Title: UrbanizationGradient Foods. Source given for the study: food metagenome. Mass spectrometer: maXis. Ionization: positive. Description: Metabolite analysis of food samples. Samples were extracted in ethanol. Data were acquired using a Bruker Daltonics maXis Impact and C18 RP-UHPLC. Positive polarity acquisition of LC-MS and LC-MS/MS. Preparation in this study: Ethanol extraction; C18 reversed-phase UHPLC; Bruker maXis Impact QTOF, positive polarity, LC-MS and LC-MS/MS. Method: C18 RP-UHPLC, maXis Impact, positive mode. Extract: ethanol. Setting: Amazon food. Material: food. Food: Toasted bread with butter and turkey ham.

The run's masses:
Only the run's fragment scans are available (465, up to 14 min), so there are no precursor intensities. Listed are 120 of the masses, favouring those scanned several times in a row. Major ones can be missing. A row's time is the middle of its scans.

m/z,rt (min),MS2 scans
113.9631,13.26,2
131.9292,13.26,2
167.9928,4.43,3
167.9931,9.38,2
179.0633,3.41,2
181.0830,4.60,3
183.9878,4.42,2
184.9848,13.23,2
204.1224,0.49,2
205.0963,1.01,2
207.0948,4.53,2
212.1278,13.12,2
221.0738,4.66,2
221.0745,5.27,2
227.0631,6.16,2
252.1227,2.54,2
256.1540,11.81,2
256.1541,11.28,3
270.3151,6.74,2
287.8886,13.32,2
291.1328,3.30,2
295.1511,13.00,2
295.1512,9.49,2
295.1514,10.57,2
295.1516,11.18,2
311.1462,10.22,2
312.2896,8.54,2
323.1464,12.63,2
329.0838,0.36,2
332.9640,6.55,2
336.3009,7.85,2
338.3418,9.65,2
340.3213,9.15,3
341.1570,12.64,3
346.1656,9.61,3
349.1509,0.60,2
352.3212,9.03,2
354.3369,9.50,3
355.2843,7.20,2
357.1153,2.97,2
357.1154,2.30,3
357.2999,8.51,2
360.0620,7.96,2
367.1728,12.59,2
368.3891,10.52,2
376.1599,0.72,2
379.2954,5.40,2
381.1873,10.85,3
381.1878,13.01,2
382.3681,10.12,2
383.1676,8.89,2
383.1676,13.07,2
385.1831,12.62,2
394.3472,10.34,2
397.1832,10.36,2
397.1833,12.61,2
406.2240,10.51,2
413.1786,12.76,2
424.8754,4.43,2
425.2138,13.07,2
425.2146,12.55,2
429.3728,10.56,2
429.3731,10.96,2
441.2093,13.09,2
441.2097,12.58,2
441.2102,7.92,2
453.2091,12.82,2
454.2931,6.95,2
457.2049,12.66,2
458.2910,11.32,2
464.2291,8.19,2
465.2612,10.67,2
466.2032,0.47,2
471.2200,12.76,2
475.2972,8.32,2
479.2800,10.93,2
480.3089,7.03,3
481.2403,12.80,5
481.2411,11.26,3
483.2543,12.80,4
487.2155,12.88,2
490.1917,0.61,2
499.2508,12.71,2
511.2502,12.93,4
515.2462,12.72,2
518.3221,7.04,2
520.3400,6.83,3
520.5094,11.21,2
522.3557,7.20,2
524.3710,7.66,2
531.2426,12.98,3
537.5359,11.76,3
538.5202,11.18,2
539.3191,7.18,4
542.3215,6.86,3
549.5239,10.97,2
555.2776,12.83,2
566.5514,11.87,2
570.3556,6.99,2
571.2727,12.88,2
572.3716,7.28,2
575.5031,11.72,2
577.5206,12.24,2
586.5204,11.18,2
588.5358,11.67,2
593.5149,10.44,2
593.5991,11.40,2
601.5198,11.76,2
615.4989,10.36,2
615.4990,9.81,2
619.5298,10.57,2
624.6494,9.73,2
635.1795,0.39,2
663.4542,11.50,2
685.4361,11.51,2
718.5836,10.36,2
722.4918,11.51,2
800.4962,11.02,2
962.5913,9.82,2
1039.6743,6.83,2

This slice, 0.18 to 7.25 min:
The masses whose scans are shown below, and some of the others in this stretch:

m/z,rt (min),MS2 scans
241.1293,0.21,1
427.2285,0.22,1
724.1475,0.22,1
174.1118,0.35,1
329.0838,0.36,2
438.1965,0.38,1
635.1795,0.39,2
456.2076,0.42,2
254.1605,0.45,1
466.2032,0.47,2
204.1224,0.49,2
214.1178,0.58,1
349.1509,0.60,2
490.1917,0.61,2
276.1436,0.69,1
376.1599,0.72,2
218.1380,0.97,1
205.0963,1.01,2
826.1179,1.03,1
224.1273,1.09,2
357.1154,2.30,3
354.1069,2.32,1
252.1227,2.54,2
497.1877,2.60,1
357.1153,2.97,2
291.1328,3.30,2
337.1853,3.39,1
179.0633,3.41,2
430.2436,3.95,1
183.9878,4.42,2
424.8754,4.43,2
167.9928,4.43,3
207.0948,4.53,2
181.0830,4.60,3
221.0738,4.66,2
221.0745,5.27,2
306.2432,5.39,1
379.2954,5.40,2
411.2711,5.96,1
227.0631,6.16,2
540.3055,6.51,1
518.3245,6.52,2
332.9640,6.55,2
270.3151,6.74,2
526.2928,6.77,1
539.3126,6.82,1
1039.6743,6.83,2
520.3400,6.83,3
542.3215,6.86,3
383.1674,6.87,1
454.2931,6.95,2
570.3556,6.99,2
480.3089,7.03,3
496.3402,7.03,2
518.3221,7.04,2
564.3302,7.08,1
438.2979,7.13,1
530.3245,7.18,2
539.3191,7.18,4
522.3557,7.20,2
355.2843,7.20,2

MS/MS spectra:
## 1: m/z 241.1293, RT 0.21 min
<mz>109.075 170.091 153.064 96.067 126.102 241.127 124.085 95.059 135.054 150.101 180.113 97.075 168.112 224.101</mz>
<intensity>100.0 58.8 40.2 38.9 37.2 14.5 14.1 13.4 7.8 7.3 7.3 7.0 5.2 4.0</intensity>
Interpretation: [M+H]+ of Anserine (C10H16N4O3); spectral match. C(CN)C(=O)NC(Cc1cncn1C)C(=O)O. (Organic acids and derivatives > Peptidomimetics).
Peak formulas, by exact mass:
- 241.127 = C10H17N4O3+ (precursor)
- 180.113 = C9H14N3O+ loss of CH3NO2
- 170.091 = C7H12N3O2+ (*NC(Cc1cncn1C)C(=O)O)
- 168.112 = C8H14N3O+ loss of C2H3NO2
- 135.054 = C7H7N2O+ loss of C3H10N2O2
- 126.102 = C6H12N3+ loss of C4H5NO3
- 124.085 = C6H10N3+ loss of C4H7NO3
- 109.075 = C6H9N2+ loss of C4H8N2O3
- 97.075 = C5H9N2+ (*Cc1cncn1C)

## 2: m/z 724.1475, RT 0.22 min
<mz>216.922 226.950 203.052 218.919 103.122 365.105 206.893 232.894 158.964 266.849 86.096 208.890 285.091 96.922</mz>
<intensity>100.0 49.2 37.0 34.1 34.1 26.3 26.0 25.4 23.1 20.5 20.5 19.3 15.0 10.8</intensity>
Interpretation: Small ions: 103.122 C5H15N2+, 86.096 C5H12N+. No formula scored well. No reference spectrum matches.

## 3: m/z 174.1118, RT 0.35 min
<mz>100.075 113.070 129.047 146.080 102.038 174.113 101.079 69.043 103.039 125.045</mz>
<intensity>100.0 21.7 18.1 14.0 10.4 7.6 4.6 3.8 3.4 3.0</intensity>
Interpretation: C8H16NO3+; most likely C8H15NO3 as [M+H]+. No structure assigned.
Peak formulas, by exact mass:
- 174.113 = C8H16NO3+ (precursor)
- 146.080 = C6H12NO3+ loss of C2H4
- 100.075 = C5H10NO+ loss of C3H6O2
Chance of each structure for C8H15NO3 [M+H]+:
- 13% methyl 3-morpholin-4-ylpropanoate, COC(=O)CCN1CCOCC1
- 11% ethyl 2-morpholin-4-ylacetate, CCOC(=O)CN1CCOCC1
- 76% none of these

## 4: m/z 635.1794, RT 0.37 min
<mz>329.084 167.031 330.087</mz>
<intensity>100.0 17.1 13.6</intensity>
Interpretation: Ion formula probably C24H36NaO18+.
Peak formulas, by exact mass:
- 167.031 = C6H8NaO4+

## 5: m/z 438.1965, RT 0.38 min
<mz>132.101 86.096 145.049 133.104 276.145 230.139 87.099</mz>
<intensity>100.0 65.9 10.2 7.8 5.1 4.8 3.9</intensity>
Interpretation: The ion is C18H32NO11+.
Peak formulas, by exact mass:
- 230.139 = C11H20NO4+
- 145.049 = C6H9O4+
- 132.101 = C6H14NO2+
- 86.096 = C5H12N+

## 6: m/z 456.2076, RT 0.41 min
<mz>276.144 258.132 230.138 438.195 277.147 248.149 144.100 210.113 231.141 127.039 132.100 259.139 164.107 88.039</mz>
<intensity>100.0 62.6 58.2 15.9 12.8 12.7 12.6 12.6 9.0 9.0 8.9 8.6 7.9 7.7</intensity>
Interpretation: C18H34NO12+; most likely C18H33NO12 as [M+H]+. No structure assigned.
Peak formulas, by exact mass:
- 438.195 = C18H32NO11+ loss of H2O
- 276.144 = C12H22NO6+ loss of C6H12O6
- 258.132 = C12H20NO5+ loss of C6H14O7
- 248.149 = C11H22NO5+
- 230.138 = C11H20NO4+
- 164.107 = C10H14NO+
- 144.100 = C7H14NO2+
- 127.039 = C6H7O3+
- 88.039 = C3H6NO2+
Chance of each structure for C18H33NO12 [M+H]+:
- 23% CC(C)CC(NCC1(O)OCC(O)C(OC2OC(CO)C(O)C(O)C2O)C1O)C(=O)O
- 13% CC(C)CC(NCC1(O)OC(CO)C(OC2OC(CO)C(O)C(O)C2O)C1O)C(=O)O
- 64% none of these

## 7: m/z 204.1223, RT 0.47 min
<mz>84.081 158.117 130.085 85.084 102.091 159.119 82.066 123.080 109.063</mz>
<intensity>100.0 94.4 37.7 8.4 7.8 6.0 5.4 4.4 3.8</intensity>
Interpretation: The ion is C9H18NO4+. Likely class: Carboxylic acids and derivatives.
Peak formulas, by exact mass:
- 158.117 = C8H16NO2+ loss of CH2O2
- 130.085 = C6H12NO2+ loss of C3H6O2
- 102.091 = C5H12NO+ loss of C4H6O3
- 84.081 = C5H10N+ loss of C4H8O4

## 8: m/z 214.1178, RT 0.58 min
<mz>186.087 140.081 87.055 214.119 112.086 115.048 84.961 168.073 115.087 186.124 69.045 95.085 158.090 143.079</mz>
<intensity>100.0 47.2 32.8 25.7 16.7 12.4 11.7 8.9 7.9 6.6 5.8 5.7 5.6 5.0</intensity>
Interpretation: Losses from the precursor: C2H4 to 186.087. Small ions: 140.081 C6H10N3O+, 115.087 C5H11N2O+, 112.086 C5H10N3+, 95.085 C7H11+, 87.055 C3H7N2O+. Ranked ion formulas (unconfirmed): C9H16N3O3+, score 0.42. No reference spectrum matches.

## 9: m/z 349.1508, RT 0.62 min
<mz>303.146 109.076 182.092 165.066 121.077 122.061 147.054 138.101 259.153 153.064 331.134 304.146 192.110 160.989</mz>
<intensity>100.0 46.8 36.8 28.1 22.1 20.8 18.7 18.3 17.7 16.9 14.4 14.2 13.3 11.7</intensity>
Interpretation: Small ions: 138.101 C7H12N3+, 109.076 C6H9N2+. No formula scored well. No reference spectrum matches.

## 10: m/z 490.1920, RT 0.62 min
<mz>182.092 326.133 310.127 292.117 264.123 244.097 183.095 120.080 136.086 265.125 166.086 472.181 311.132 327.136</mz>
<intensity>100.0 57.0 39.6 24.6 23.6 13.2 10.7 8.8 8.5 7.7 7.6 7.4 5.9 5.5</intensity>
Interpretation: C21H32NO12+; most likely C21H31NO12 as [M+H]+. No structure assigned.
Peak formulas, by exact mass:
- 472.181 = C21H30NO11+ loss of H2O
- 326.133 = C16H22O7+•
- 310.127 = C15H20NO6+ loss of C6H12O6
- 292.117 = C15H18NO5+ loss of C6H14O7
- 264.123 = C14H18NO4+
- 244.097 = C14H14NO3+
- 182.092 = C10H14O3+•
- 166.086 = C9H12NO2+
- 120.080 = C8H10N+
Chance of each structure for C21H31NO12 [M+H]+:
- 25% O=C(O)C(Cc1ccccc1)NCC1(O)OCC(O)C(OC2OC(CO)C(O)C(O)C2O)C1O
- 4% NC(Cc1ccccc1)C(=O)OCC1(OC2OC(CO)C(O)C(O)C2O)OC(CO)C(O)C1O
- 3% O=C(O)C(Cc1ccccc1)NCC1(O)OC(CO)C(OC2OC(CO)C(O)C(O)C2O)C1O (in silico)
- 3% O=C(O)C(Cc1ccccc1)NCC(=O)C(O)C(OC1OC(CO)C(O)C(O)C1O)C(O)CO (in silico)
- 65% none of these

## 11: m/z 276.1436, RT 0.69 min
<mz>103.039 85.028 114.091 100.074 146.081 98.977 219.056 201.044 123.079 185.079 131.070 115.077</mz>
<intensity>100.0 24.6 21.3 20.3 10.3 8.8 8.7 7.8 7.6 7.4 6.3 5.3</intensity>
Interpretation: Ion formula probably C12H22NO6+.
Peak formulas, by exact mass:
- 146.081 = C6H12NO3+ loss of C6H10O3
- 131.070 = C6H11O3+ loss of C6H11NO3
- 114.091 = C6H12NO+ loss of C6H10O5
- 103.039 = C4H7O3+ loss of C8H15NO3
- 85.028 = C4H5O2+ loss of C8H17NO4

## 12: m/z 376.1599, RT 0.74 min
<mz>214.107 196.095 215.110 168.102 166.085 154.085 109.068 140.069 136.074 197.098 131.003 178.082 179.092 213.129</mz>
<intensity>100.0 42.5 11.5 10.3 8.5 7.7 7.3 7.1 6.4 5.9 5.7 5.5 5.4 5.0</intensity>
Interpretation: C16H26NO9+; most likely C16H25NO9 as [M+H]+. No structure assigned.
Peak formulas, by exact mass:
- 214.107 = C10H16NO4+ loss of C6H10O5
- 196.095 = C10H14NO3+ loss of C6H12O6
- 168.102 = C9H14NO2+
- 166.085 = C9H12NO2+
- 154.085 = C8H12NO2+

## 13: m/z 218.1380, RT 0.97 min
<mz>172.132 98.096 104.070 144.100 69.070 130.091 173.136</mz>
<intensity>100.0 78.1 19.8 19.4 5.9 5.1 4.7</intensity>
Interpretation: The ion is C10H20NO4+. Likely class: Carboxylic acids and derivatives.
Peak formulas, by exact mass:
- 172.132 = C9H18NO2+ loss of CH2O2
- 144.100 = C7H14NO2+ loss of C3H6O2
- 104.070 = C4H10NO2+ loss of C6H10O2
- 98.096 = C6H12N+ loss of C4H8O4
- 69.070 = C5H9+ loss of C5H11NO4

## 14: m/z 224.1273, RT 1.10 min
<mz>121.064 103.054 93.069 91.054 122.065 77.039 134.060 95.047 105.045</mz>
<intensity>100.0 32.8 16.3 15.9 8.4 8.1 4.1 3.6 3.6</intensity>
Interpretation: The ion is C12H18NO3+.
Peak formulas, by exact mass:
- 134.060 = C8H8NO+ loss of C4H10O2
- 121.064 = C8H9O+ loss of C4H9NO2
- 103.054 = C8H7+ loss of C4H11NO3
- 93.069 = C7H9+ loss of C5H9NO3
- 91.054 = C7H7+ loss of C5H11NO3
- 77.039 = C6H5+ loss of C6H13NO3

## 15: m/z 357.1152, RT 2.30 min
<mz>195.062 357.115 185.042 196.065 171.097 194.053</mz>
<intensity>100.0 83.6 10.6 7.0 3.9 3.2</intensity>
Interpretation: C14H22NaO9+; most likely C14H22O9 as [M+Na]+. No structure assigned.
Peak formulas, by exact mass:
- 357.115 = C14H22NaO9+ (precursor)
- 195.062 = C8H12NaO4+ loss of C6H10O5
- 185.042 = C6H10NaO5+ loss of C8H12O4

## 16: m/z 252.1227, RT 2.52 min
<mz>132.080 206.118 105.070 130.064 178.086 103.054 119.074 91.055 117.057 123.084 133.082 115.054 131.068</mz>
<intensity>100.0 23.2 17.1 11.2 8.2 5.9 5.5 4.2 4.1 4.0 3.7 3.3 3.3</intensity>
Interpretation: C13H18NO4+; most likely C13H17NO4 as [M+H]+. No structure assigned. Likely class: Carboxylic acids and derivatives.
Peak formulas, by exact mass:
- 206.118 = C12H16NO2+ loss of CH2O2
- 178.086 = C10H12NO2+ loss of C3H6O2
- 132.080 = C9H10N+ loss of C4H8O4
- 130.064 = C9H8N+ loss of C4H10O4
- 105.070 = C8H9+ loss of C5H9NO4
- 103.054 = C8H7+ loss of C5H11NO4
- 91.055 = C7H7+ loss of C6H11NO4
Chance of each structure for C13H17NO4 [M+H]+:
- 21% 2-[(2-ethoxy-2-oxoethyl)amino]-3-phenylpropanoic acid, CCOC(=O)CNC(Cc1ccccc1)C(=O)O
- 79% none of these

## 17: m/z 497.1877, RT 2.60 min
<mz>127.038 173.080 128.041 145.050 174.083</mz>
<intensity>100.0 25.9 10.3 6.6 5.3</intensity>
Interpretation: Losses from the precursor: C12H20O10 to 173.080. Small ions: 127.038 C6H7O3+. No formula scored well. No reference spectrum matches.

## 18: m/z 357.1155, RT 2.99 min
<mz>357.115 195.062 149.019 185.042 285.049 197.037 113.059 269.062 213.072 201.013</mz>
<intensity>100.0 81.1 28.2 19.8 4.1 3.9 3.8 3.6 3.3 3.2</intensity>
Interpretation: C14H22NaO9+; most likely C14H22O9 as [M+Na]+. No structure assigned.
Peak formulas, by exact mass:
- 357.115 = C14H22NaO9+ (precursor)
- 269.062 = C10H14NaO7+ loss of C4H8O2
- 213.072 = C8H14NaO5+ loss of C6H8O4
- 195.062 = C8H12NaO4+ loss of C6H10O5
- 185.042 = C6H10NaO5+ loss of C8H12O4
- 149.019 = C6H6NaO3+
- 113.059 = C6H9O2+

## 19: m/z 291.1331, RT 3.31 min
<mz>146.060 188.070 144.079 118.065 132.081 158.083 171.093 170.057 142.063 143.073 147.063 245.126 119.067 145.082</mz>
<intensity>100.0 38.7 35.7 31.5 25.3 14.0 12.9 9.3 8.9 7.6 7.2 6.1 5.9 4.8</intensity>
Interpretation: C15H19N2O4+; most likely C15H18N2O4 as [M+H]+. No structure assigned.
Peak formulas, by exact mass:
- 188.070 = C11H10NO2+ loss of C4H9NO2
- 158.083 = C10H10N2+•
- 146.060 = C9H8NO+ loss of C6H11NO3
- 144.079 = C10H10N+ loss of C5H9NO4
- 118.065 = C8H8N+ loss of C7H11NO4
Chance of each structure for C15H18N2O4 [M+H]+:
- 18% CC(CC(=O)O)NC(Cc1c[nH]c2ccccc12)C(=O)O
- 9% COC(=O)C(C)NC(Cc1c[nH]c2ccccc12)C(=O)O (in silico)
- 73% none of these

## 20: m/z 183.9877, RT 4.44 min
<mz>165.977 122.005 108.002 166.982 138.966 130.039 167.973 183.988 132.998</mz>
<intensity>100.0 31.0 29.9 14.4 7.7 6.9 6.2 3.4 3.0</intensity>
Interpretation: Tentatively 2-hydroxysulfanyl-1,3-benzothiazole, OSc1nc2ccccc2s1 (C7H5NOS2, [M+H]+).
Peak formulas, by exact mass:
- 183.988 = C7H6NOS2+ (precursor)
- 165.977 = C7H4NS2+ loss of H2O
- 122.005 = C6H4NS+ loss of CH2OS
- 108.002 = C6H4S+•
Chance of each structure for C7H5NOS2 [M+H]+:
- 60% 2-hydroxysulfanyl-1,3-benzothiazole, OSc1nc2ccccc2s1
- 40% none of these

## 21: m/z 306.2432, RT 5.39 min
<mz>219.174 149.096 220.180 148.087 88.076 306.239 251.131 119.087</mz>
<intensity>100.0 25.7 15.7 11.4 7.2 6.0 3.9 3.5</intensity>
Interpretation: The ion is C19H32NO2+. Likely class: Benzene and substituted derivatives.
Peak formulas, by exact mass:
- 306.239 = C19H32NO2+ (precursor)
- 220.180 = C15H24O+•
- 219.174 = C15H23O+ loss of C4H9NO
- 149.096 = C10H13O+ loss of C9H19NO
- 148.087 = C10H12O+•
- 88.076 = C4H10NO+

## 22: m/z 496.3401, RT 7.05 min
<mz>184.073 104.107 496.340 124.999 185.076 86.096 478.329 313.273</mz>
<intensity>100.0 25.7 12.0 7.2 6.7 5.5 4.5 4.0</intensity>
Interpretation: [M+H]+ of LPC 16:0, C24H50NO7P (rule-based lipid annotation). The spectrum gives chain length, not branching or attachment site.
Peak formulas, by exact mass:
- 496.340 = C24H51NO7P+ (precursor)
- 478.329 = C24H49NO6P+ loss of H2O
- 313.273 = C19H37O3+ loss of C5H14NO4P
- 184.073 = C5H15NO4P+
- 124.999 = C2H6O4P+
- 104.107 = C5H14NO+
- 86.096 = C5H12N+

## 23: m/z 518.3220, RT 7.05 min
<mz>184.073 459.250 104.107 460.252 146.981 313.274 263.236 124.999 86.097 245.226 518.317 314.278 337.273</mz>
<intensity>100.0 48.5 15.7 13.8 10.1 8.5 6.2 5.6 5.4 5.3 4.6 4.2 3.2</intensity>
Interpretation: Elutes with scan 22, and together they fit one molecule, C24H50NO7P, as [M+H]+ there and [M+Na]+ here. That would make the ion C24H50NNaO7P+.
Peak formulas, by exact mass:
- 518.317 = C24H50NNaO7P+ (precursor)
- 313.274 = C19H37O3+
- 263.236 = C18H31O+
- 245.226 = C18H29+
- 146.981 = C2H5NaO4P+
- 104.107 = C5H14NO+
- 86.097 = C5H12N+

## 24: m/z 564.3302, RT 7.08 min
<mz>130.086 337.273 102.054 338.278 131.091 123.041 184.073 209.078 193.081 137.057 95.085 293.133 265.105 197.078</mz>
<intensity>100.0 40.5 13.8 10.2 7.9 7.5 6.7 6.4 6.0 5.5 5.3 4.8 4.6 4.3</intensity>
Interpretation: Small ions: 102.054 C4H8NO2+, 95.085 C7H11+. No formula scored well. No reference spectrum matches.

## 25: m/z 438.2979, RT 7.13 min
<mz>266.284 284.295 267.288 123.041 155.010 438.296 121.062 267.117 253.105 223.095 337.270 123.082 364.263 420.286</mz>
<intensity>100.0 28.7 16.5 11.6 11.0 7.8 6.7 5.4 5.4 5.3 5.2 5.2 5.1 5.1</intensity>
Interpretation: C21H45NO6P+; most likely C21H44NO6P as [M+H]+. No structure assigned. Likely class: Glycerophospholipids.
Peak formulas, by exact mass:
- 438.296 = C21H45NO6P+ (precursor)
- 420.286 = C21H43NO5P+ loss of H2O
- 284.295 = C18H38NO+ loss of C3H7O5P
- 266.284 = C18H36N+ loss of C3H9O6P
- 155.010 = C3H8O5P+

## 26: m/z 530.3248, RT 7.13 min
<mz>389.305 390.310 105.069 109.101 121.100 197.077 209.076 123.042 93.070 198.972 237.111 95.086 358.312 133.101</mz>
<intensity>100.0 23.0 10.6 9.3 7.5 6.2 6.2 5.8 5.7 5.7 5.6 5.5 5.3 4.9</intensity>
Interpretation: Level 3: LPE 22:4 | C27H48NO7P | [M+H]+. Double-bond position and branching are not determined.
Peak formulas, by exact mass:
- 389.305 = C25H41O3+ loss of C2H8NO4P
- 133.101 = C10H13+
- 121.100 = C9H13+
- 109.101 = C8H13+
- 105.069 = C8H9+
- 95.086 = C7H11+
- 93.070 = C7H9+

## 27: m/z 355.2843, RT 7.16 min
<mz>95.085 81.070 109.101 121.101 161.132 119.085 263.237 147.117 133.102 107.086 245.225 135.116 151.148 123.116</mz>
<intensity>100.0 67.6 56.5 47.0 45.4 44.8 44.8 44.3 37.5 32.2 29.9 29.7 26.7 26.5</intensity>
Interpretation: C21H39O4+; most likely C21H38O4 as [M+H]+. No structure assigned.
Peak formulas, by exact mass:
- 263.237 = C18H31O+ loss of C3H8O3
- 245.225 = C18H29+
- 161.132 = C12H17+
- 151.148 = C11H19+
- 147.117 = C11H15+
- 135.116 = C10H15+
- 133.102 = C10H13+
- 123.116 = C9H15+
- 121.101 = C9H13+
- 119.085 = C9H11+
- 109.101 = C8H13+
- 107.086 = C8H11+
- 95.085 = C7H11+
- 81.070 = C6H9+

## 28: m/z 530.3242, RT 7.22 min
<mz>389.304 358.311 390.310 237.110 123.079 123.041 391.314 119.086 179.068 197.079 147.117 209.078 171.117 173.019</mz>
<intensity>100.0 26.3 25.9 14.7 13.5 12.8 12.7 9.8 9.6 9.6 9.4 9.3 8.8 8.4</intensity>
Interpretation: lysophosphatidylethanolamine; LPE 22:4; C27H48NO7P; [M+H]+.
Peak formulas, by exact mass:
- 389.304 = C25H41O3+ loss of C2H8NO4P
- 197.079 = C10H13O4+
- 173.019 = C3H10O6P+
- 147.117 = C11H15+
- 119.086 = C9H11+

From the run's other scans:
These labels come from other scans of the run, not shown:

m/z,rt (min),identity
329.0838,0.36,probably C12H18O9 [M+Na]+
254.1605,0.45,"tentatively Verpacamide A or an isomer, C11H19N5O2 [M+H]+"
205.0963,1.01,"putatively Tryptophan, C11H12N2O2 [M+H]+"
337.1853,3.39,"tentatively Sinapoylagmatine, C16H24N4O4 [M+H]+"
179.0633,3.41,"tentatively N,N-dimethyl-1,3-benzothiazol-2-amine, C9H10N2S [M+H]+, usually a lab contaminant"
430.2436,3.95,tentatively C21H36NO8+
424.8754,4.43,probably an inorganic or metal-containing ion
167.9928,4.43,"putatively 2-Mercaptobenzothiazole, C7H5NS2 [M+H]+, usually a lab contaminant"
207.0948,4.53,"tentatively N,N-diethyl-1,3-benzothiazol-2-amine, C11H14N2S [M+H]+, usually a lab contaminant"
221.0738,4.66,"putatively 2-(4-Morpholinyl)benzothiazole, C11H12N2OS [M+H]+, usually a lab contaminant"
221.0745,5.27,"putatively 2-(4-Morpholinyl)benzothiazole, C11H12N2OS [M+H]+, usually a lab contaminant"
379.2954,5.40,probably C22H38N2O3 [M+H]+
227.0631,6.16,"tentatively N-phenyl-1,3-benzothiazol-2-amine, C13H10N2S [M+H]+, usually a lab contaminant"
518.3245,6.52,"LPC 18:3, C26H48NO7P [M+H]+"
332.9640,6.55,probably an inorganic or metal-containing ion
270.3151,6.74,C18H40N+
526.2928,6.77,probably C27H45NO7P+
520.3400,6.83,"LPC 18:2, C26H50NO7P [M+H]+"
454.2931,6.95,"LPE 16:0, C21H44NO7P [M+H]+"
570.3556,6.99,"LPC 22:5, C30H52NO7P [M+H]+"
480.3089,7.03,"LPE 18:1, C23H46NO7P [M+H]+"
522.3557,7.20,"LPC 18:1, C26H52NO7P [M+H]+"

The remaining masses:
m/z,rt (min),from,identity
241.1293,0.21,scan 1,"putatively Anserine, C10H16N4O3 [M+H]+"
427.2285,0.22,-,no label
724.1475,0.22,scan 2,no label
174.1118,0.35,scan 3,probably C8H15NO3 [M+H]+
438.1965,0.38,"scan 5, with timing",probably [M+H-H2O]+ of the molecule that gives 456.2076 (C18H33NO12)
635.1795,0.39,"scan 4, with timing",probably [2M+Na]+ of the molecule that gives 329.0838 (C12H18O9)
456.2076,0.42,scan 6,probably C18H33NO12 [M+H]+
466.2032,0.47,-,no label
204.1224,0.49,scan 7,C9H18NO4+
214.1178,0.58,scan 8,no label
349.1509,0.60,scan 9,no label
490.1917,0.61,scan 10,probably C21H31NO12 [M+H]+
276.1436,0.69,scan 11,tentatively C12H22NO6+
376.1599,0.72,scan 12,probably C16H25NO9 [M+H]+
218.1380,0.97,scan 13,C10H20NO4+
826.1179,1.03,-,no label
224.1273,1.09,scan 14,C12H18NO3+
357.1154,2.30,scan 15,probably C14H22O9 [M+Na]+
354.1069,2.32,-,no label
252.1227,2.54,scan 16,probably C13H17NO4 [M+H]+
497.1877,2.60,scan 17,no label
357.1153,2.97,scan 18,probably C14H22O9 [M+Na]+
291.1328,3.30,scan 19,probably C15H18N2O4 [M+H]+
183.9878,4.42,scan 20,"tentatively 2-hydroxysulfanyl-1,3-benzothiazole, C7H5NOS2 [M+H]+, usually a lab contaminant"
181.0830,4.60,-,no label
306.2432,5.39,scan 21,C19H32NO2+
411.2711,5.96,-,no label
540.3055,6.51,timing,probably [M+Na]+ of the molecule that gives 518.3245 (LPC 18:3)
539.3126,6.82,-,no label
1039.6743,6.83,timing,probably [2M+H]+ of the molecule that gives 520.3400 (LPC 18:2)
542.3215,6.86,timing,probably [M+Na]+ of the molecule that gives 520.3400 (LPC 18:2)
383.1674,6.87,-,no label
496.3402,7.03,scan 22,"LPC 16:0, C24H50NO7P [M+H]+"
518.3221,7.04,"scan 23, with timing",probably [M+Na]+ of the molecule that gives 496.3402 (LPC 16:0)
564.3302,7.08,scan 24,no label
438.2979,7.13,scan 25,probably C21H44NO6P [M+H]+
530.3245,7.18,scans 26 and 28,"LPE 22:4, C27H48NO7P [M+H]+"
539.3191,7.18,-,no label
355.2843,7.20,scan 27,probably C21H38O4 [M+H]+

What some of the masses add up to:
- At 0.36 min, 2 masses probably come from one molecule, C12H18O9: 329.0838 [M+Na]+ and 635.1795 [2M+Na]+.
- At 0.42 min, 2 masses probably come from one molecule, C18H33NO12: 456.2076 [M+H]+ and 438.1965 [M+H-H2O]+.
- At 6.52 min, 2 masses probably come from one molecule, LPC 18:3 (C26H48NO7P): 518.3245 [M+H]+ and 540.3055 [M+Na]+.
- At 6.83 min, 3 masses probably come from one molecule, LPC 18:2 (C26H50NO7P): 520.3400 [M+H]+, 542.3215 [M+Na]+ and 1039.6743 [2M+H]+.
- At 7.03 min, 2 masses probably come from one molecule, LPC 16:0 (C24H50NO7P): 496.3402 [M+H]+ and 518.3221 [M+Na]+.